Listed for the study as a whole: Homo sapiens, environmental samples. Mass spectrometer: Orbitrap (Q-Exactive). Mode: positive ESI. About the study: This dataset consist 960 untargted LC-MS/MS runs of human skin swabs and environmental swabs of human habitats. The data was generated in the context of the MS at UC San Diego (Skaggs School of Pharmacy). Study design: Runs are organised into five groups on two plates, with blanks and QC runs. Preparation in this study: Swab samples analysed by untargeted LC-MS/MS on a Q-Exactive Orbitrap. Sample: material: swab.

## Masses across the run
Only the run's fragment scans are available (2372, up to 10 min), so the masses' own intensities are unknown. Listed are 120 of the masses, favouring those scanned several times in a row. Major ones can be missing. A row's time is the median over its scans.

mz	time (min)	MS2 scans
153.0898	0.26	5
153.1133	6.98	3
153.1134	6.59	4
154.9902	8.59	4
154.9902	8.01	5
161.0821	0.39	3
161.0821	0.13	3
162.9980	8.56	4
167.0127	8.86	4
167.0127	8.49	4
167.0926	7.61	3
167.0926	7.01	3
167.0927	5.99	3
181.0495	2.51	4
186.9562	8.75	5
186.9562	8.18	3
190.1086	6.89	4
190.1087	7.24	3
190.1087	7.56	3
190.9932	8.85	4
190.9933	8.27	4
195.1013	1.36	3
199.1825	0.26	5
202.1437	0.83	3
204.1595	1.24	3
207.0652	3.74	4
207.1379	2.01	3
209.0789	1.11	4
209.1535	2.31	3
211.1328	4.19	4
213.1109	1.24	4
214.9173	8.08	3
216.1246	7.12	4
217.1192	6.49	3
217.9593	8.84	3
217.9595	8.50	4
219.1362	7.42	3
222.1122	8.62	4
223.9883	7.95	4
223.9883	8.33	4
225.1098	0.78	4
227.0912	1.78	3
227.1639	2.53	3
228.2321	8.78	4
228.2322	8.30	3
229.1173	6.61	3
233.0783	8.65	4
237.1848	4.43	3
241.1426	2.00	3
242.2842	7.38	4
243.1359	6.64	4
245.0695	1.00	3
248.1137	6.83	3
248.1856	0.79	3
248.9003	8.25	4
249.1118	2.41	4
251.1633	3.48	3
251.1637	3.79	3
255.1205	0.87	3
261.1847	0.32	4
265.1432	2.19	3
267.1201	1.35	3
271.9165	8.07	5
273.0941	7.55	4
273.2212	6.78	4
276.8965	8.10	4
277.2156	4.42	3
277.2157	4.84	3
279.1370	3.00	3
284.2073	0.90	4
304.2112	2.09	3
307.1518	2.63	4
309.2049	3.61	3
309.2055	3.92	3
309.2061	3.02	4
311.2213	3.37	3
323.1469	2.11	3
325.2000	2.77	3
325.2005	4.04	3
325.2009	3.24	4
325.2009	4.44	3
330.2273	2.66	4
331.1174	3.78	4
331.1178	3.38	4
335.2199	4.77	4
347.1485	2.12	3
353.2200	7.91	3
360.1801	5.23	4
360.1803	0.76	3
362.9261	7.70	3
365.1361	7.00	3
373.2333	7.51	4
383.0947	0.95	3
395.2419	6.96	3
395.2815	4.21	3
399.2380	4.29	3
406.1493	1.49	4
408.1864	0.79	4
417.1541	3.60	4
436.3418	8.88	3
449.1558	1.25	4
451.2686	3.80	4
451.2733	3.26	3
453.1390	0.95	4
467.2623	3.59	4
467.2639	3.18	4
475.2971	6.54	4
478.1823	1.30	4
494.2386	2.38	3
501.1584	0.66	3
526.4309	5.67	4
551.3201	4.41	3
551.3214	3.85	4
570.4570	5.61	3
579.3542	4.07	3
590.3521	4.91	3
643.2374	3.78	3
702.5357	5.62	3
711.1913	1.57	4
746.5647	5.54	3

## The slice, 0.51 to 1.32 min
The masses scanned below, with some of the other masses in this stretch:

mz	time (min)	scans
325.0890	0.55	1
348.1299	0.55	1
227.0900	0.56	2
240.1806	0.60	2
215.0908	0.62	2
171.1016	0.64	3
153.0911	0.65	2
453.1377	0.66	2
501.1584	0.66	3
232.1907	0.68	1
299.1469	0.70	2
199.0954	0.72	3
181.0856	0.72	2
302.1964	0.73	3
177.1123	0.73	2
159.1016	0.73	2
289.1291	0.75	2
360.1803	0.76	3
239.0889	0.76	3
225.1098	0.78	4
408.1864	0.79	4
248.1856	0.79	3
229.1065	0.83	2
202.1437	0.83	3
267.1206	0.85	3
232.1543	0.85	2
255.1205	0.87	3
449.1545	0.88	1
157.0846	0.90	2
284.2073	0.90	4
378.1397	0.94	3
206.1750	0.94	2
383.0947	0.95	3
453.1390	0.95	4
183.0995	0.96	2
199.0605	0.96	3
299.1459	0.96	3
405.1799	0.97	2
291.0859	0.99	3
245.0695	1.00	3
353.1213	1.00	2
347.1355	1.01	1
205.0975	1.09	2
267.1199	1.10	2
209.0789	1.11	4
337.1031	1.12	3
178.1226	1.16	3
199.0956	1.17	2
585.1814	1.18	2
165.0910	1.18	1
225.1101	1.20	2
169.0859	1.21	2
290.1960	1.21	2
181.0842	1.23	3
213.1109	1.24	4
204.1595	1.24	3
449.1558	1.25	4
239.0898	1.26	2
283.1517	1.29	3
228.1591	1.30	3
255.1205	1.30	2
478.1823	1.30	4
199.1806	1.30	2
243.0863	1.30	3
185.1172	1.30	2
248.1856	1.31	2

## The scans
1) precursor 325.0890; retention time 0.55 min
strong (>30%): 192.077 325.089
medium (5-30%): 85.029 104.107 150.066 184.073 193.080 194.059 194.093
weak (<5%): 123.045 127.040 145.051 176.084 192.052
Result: Ion formula C13H18NaO8+; adduct and structure open. Another ion of the same compound would help confirm this. Confidence 0.98.
Assigned peaks:
  85.029 = C4H5O2+
  325.089 = C13H18NaO8+ precursor

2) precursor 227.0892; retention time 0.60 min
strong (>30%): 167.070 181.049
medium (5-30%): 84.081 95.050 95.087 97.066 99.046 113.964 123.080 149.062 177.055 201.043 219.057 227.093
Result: Ion formula C9H16NaO5+; adduct and structure open. Another ion of the same compound would help confirm this. Confidence 0.96.
Assigned peaks:
  95.050 = C6H7O+
  167.070 = C9H11O3+

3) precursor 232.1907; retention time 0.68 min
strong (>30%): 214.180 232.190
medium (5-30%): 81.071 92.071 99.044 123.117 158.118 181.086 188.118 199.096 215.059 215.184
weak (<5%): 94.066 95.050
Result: Ion formula C12H26NO3+; adduct and structure open. Confidence 0.94.
Assigned peaks:
  92.071 = C3H10NO2+ (C9H16O lost)
  94.066 = C6H8N+
  95.050 = C6H7O+
  99.044 = C5H7O2+
  123.117 = C9H15+
  158.118 = C8H16NO2+ (C4H10O lost)
  214.180 = C12H24NO2+ (H2O lost)
  232.190 = C12H26NO3+ precursor

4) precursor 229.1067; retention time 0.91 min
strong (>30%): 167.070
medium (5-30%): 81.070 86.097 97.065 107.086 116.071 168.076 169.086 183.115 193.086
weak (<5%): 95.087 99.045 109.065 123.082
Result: By mass alone: 107.086 C8H11+, 97.065 C6H9O+, 86.097 C5H12N+, 81.070 C6H9+. Often a marker: 86.097 (leucine or isoleucine immonium); isomers are possible.

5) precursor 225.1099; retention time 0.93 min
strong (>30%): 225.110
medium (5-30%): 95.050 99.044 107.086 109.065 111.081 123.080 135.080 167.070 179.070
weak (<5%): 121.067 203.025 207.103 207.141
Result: Tentative composition C10H18NaO4+. This scan alone may not settle the call.

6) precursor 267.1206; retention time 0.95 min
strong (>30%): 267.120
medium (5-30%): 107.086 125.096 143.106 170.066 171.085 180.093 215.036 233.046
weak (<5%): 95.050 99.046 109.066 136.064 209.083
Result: Tentative composition C12H20NaO5+. This scan alone may not settle the call.

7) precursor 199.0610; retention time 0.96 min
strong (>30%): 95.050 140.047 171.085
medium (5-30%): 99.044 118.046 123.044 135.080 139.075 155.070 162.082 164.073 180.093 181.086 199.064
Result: [M+H]+ of C9H10O5; a weak lead is Syringic acid, COc1cc(C(=O)O)cc(OC)c1O or something close to it. Confidence 0.53.
Chance of each structure for C9H10O5 [M+H]+:
  Syringic acid, COc1cc(C(=O)O)cc(OC)c1O: 0.33
  3-Hydroxy-4,5-dimethoxybenzoic acid, COc1cc(C(=O)O)cc(O)c1OC: 0.16
  none of these: 0.51
Assigned peaks:
  95.050 = C6H7O+ (C3H4O4 lost)
  99.044 = C5H7O2+ (C4H4O3 lost)
  123.044 = C7H7O2+ (C2H4O3 lost)
  140.047 = C7H8O3+•
  155.070 = C8H11O3+ (CO2 lost)

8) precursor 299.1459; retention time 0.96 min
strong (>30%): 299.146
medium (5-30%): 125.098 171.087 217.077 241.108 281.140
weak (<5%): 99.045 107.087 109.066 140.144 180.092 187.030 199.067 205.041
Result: Tentative composition C13H24NaO6+. This scan alone may not settle the call.

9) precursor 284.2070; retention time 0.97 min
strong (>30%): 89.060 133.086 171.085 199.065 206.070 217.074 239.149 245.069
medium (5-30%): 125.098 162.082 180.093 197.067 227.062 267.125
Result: Ion formula C12H30NO6+; adduct and structure open. This scan alone may not settle the call. Much of the strong signal is not assigned to this ion.

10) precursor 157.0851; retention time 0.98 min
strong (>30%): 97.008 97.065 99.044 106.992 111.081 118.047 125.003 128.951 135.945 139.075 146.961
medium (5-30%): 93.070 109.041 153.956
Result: Ion C8H13O3+, likely [M+H]+ of C8H12O3; structure open. Much of the strong signal is not assigned to this ion.

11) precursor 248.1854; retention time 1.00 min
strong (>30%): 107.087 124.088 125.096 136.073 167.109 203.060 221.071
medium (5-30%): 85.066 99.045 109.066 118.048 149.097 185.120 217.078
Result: Tentative composition C12H26NO4+. This scan alone may not settle the call.

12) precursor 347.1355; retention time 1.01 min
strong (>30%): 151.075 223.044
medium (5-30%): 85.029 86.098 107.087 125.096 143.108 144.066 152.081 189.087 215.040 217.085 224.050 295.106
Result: By mass alone: 144.066 C6H10NO3+, 85.029 C4H5O2+.

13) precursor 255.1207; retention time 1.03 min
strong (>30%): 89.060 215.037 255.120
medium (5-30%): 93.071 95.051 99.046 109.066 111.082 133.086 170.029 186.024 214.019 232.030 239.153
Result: Tentative composition C11H20NaO5+. Another ion of the same compound would help confirm this.

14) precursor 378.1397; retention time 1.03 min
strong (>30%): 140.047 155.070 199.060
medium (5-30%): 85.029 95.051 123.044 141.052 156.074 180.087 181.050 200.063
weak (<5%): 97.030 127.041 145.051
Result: [M+NH4]+ of C15H20O10: Glucosyringic acid, COc1cc(C(=O)O)cc(OC)c1OC1OC(CO)C(O)C(O)C1O, or an isomer much like it. Confidence 0.94.
Chance of each structure for C15H20O10 [M+NH4]+:
  Glucosyringic acid, COc1cc(C(=O)O)cc(OC)c1OC1OC(CO)C(O)C(O)C1O: 0.40
  Benzoic acid + 1O, 2MeO, O-Hex, COc1cc(C(=O)OC2OC(CO)C(O)C(O)C2O)cc(OC)c1O: 0.12
  none of these: 0.48
Assigned peaks:
  85.029 = C4H5O2+
  123.044 = C7H7O2+
  140.047 = C7H8O3+•
  155.070 = C8H11O3+
  180.087 = C6H14NO5+ (C9H10O5 lost)
  181.050 = C9H9O4+ (C6H15NO6 lost)
  199.060 = C9H11O5+ (C6H13NO5 lost)

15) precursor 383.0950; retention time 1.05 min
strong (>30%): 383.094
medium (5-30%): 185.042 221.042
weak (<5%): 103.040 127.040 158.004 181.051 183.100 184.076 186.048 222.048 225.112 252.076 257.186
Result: Appears at about the same time as scan 14, and together they fit one molecule, C15H20O10, as [M+NH4]+ there and [M+Na]+ here. From this scan alone: Likely Benzoic acid + 1O, 2MeO, O-Hex, COc1cc(C(=O)OC2OC(CO)C(O)C(O)C2O)cc(OC)c1O or a close isomer (C15H20O10, [M+Na]+). Confidence 0.80. Likely class: Tannins.
Chance of each structure for C15H20O10 [M+Na]+:
  Benzoic acid + 1O, 2MeO, O-Hex, COc1cc(C(=O)OC2OC(CO)C(O)C(O)C2O)cc(OC)c1O: 0.13
  Glucosyringic acid, COc1cc(C(=O)O)cc(OC)c1OC1OC(CO)C(O)C(O)C1O: 0.04
  none of these: 0.83
Assigned peaks:
  183.100 = C8H16NaO3+ (C7H4O7 lost)
  185.042 = C6H10NaO5+ (C9H10O5 lost)
  221.042 = C9H10NaO5+ (C6H10O5 lost)
  225.112 = C12H17O4+ (C3H3NaO6 lost)
  383.094 = C15H20NaO10+ precursor

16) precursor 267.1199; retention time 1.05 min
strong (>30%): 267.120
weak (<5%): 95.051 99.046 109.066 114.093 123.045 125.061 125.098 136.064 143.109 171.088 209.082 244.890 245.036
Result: Tentative composition C12H20NaO5+. This scan alone may not settle the call.

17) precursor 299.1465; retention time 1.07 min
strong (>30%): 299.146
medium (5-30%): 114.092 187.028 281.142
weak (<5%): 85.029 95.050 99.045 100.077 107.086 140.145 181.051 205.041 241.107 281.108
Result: Tentative composition C13H24NaO6+. This scan alone may not settle the call.

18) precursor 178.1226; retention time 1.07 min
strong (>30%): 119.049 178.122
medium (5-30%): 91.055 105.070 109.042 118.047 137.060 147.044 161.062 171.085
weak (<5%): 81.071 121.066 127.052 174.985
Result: Tentative composition C11H16NO+. Confidence 0.88.
Assigned peaks:
  81.071 = C6H9+ (C5H7NO lost)
  91.055 = C7H7+ (C4H9NO lost)
  105.070 = C8H9+ (C3H7NO lost)
  119.049 = C8H7O+ (C3H9N lost)
  178.122 = C11H16NO+ precursor

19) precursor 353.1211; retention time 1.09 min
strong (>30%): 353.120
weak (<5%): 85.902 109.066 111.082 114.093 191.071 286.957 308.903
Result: Tentative composition C15H22NaO8+. This scan alone may not settle the call.

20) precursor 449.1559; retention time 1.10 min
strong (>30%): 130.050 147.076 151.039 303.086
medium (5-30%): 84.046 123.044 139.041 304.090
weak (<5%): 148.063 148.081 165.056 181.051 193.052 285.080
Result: Ion C21H25N2O9+, likely [M+H]+ of C21H24N2O9; structure open. Confidence 0.88.
Chance of each structure for C21H24N2O9 [M+H]+:
  NC(=O)CCC(NCc1c(O)cc(O)c2c1OC(c1ccc(O)c(O)c1)C(O)C2)C(=O)O (in silico): 0.15
  none of these: 0.85
Assigned peaks:
  123.044 = C7H7O2+
  130.050 = C5H8NO3+
  147.076 = C5H11N2O3+
  151.039 = C8H7O3+
  303.086 = C16H15O6+ (C5H10N2O3 lost)

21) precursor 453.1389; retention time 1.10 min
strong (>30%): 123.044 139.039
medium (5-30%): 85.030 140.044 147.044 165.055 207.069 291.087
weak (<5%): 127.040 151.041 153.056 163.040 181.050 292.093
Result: [M+H]+ of C21H24O11; a weak lead is Catechin 7-O-glucopyranoside, OCC1OC(Oc2cc(O)c3c(c2)OC(c2ccc(O)c(O)c2)C(O)C3)C(O)C(O)C1O or something close to it. Confidence 0.50.
Assigned peaks:
  123.044 = C7H7O2+
  139.039 = C7H7O3+
  147.044 = C9H7O2+
  165.055 = C9H9O3+
  181.050 = C9H9O4+
  291.087 = C15H15O6+ (C6H10O5 lost)

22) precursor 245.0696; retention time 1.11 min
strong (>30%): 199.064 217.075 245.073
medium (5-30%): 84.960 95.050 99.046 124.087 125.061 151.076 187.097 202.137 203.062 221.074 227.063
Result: Likely metal adduct ion. This scan alone may not settle the call. Confidence 0.83.

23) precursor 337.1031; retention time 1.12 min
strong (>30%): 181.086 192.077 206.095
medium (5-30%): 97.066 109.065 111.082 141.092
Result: By mass alone: 141.092 C8H13O2+, 109.065 C7H9O+.

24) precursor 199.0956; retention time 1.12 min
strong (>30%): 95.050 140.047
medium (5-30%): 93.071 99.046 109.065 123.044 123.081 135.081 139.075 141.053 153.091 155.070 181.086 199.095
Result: Ion C10H15O4+, likely [M+H]+ of C10H14O4; structure open. This scan alone may not settle the call. Confidence 0.79.
Assigned peaks:
  95.050 = C6H7O+ (C4H8O3 lost)
  109.065 = C7H9O+ (C3H6O3 lost)
  123.044 = C7H7O2+ (C3H8O2 lost)
  139.075 = C8H11O2+ (C2H4O2 lost)
  140.047 = C7H8O3+•
  153.091 = C9H13O2+ (CH2O2 lost)
  155.070 = C8H11O3+ (C2H4O lost)
  181.086 = C10H13O3+ (H2O lost)
  199.095 = C10H15O4+ precursor

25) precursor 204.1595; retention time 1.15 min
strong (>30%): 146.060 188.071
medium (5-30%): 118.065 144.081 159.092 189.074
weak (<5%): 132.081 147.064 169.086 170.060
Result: Tentative composition C10H22NO3+. This scan alone may not settle the call. Much of the strong signal is not assigned to this ion.

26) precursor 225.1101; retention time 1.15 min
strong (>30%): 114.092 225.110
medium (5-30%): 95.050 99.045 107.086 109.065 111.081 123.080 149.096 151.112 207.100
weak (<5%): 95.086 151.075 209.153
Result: Tentative composition C10H18NaO4+. Much of the strong signal is not assigned to this ion.

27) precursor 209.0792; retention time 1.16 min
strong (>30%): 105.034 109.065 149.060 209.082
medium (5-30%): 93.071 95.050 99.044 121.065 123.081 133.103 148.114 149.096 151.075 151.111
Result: By mass alone: 121.065 C8H9O+, 109.065 C7H9O+, 99.044 C5H7O2+, 95.050 C6H7O+, 93.071 C7H9+.

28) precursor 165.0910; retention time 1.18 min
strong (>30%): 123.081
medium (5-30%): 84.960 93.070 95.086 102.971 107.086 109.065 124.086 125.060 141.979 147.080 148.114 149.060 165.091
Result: Ion C10H13O2+, likely [M+H]+ of C10H12O2; structure open. Confidence 0.83.
Assigned peaks:
  93.070 = C7H9+ (C3H4O2 lost)
  95.086 = C7H11+ (C3H2O2 lost)
  107.086 = C8H11+ (C2H2O2 lost)
  109.065 = C7H9O+ (C3H4O lost)
  125.060 = C7H9O2+ (C3H4 lost)
  147.080 = C10H11O+ (H2O lost)
  149.060 = C9H9O2+ (CH4 lost)
  165.091 = C10H13O2+ precursor

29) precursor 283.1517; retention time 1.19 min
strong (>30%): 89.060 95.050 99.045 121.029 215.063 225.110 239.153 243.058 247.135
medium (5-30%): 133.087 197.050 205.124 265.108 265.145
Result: By mass alone: 89.060 C4H9O2+. Often a marker: 89.060 (polyethylene glycol unit); isomers are possible.

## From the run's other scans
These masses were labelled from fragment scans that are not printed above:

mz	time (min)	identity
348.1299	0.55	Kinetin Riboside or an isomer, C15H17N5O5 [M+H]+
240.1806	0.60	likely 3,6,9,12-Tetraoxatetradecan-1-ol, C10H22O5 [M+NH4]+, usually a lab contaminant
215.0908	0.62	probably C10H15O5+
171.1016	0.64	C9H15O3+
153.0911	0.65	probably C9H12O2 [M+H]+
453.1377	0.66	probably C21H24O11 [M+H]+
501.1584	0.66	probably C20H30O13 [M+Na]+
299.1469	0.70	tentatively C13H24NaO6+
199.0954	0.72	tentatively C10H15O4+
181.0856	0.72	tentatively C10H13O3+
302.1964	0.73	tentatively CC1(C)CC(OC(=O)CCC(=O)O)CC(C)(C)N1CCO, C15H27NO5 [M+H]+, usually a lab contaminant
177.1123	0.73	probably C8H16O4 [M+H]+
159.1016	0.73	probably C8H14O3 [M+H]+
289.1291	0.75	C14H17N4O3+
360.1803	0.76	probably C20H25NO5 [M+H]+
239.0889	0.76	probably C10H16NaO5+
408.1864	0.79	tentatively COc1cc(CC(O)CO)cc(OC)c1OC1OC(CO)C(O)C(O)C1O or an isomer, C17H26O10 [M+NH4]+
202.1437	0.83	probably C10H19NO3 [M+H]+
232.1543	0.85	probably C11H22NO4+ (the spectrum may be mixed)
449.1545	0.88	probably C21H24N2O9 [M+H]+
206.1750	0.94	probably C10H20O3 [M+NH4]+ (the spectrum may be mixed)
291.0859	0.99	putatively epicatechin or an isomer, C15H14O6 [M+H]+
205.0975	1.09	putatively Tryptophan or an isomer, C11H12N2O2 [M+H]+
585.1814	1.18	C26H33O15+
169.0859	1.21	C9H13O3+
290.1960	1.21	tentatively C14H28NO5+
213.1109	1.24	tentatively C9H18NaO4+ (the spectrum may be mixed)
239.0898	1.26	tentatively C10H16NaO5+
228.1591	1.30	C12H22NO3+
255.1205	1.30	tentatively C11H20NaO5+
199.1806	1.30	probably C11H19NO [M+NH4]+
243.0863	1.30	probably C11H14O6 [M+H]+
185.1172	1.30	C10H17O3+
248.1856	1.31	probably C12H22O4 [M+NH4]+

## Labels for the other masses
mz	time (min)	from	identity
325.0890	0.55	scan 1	probably C13H18NaO8+
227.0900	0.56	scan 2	probably C9H16NaO5+
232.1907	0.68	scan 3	C12H26NO3+
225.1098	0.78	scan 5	tentatively C10H18NaO4+
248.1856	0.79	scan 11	tentatively C12H26NO4+
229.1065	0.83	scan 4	unassigned
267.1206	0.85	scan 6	tentatively C12H20NaO5+
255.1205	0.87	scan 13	tentatively C11H20NaO5+
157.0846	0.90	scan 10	probably C8H12O3 [M+H]+ (the spectrum may be mixed)
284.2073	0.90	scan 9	probably C12H30NO6+ (the spectrum may be mixed)
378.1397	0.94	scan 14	Glucosyringic acid or an isomer, C15H20O10 [M+NH4]+
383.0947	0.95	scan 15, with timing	likely Benzoic acid + 1O, 2MeO, O-Hex or an isomer, C15H20O10 [M+Na]+, though it may just be [M+Na]+ of the molecule that gives 378.1397 (Glucosyringic acid or an isomer)
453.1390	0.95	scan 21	tentatively Catechin 7-O-glucopyranoside or an isomer, C21H24O11 [M+H]+
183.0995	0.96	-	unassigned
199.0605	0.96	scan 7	tentatively Syringic acid or an isomer, C9H10O5 [M+H]+
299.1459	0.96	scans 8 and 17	tentatively C13H24NaO6+
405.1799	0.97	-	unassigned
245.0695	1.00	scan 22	probably a metal adduct ion
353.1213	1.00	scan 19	tentatively C15H22NaO8+
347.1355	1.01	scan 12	unassigned
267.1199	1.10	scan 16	tentatively C12H20NaO5+
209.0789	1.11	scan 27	unassigned
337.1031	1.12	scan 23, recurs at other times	unassigned (perhaps background, or a peak's tail)
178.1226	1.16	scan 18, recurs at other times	tentatively C11H16NO+ (perhaps background, or a peak's tail)
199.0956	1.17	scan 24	probably C10H14O4 [M+H]+
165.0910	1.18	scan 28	probably C10H12O2 [M+H]+
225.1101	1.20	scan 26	tentatively C10H18NaO4+ (the spectrum may be mixed)
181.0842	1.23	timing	probably [M+H-H2O]+ of the molecule that gives 199.0956 (C10H14O4)
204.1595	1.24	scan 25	tentatively C10H22NO3+ (the spectrum may be mixed)
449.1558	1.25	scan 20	probably C21H24N2O9 [M+H]+
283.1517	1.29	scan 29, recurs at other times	unassigned (perhaps background, or a peak's tail)
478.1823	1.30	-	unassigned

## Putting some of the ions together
- At 1.17 min, 2 masses probably come from one molecule, C10H14O4: 199.0956 [M+H]+ and 181.0842 [M+H-H2O]+.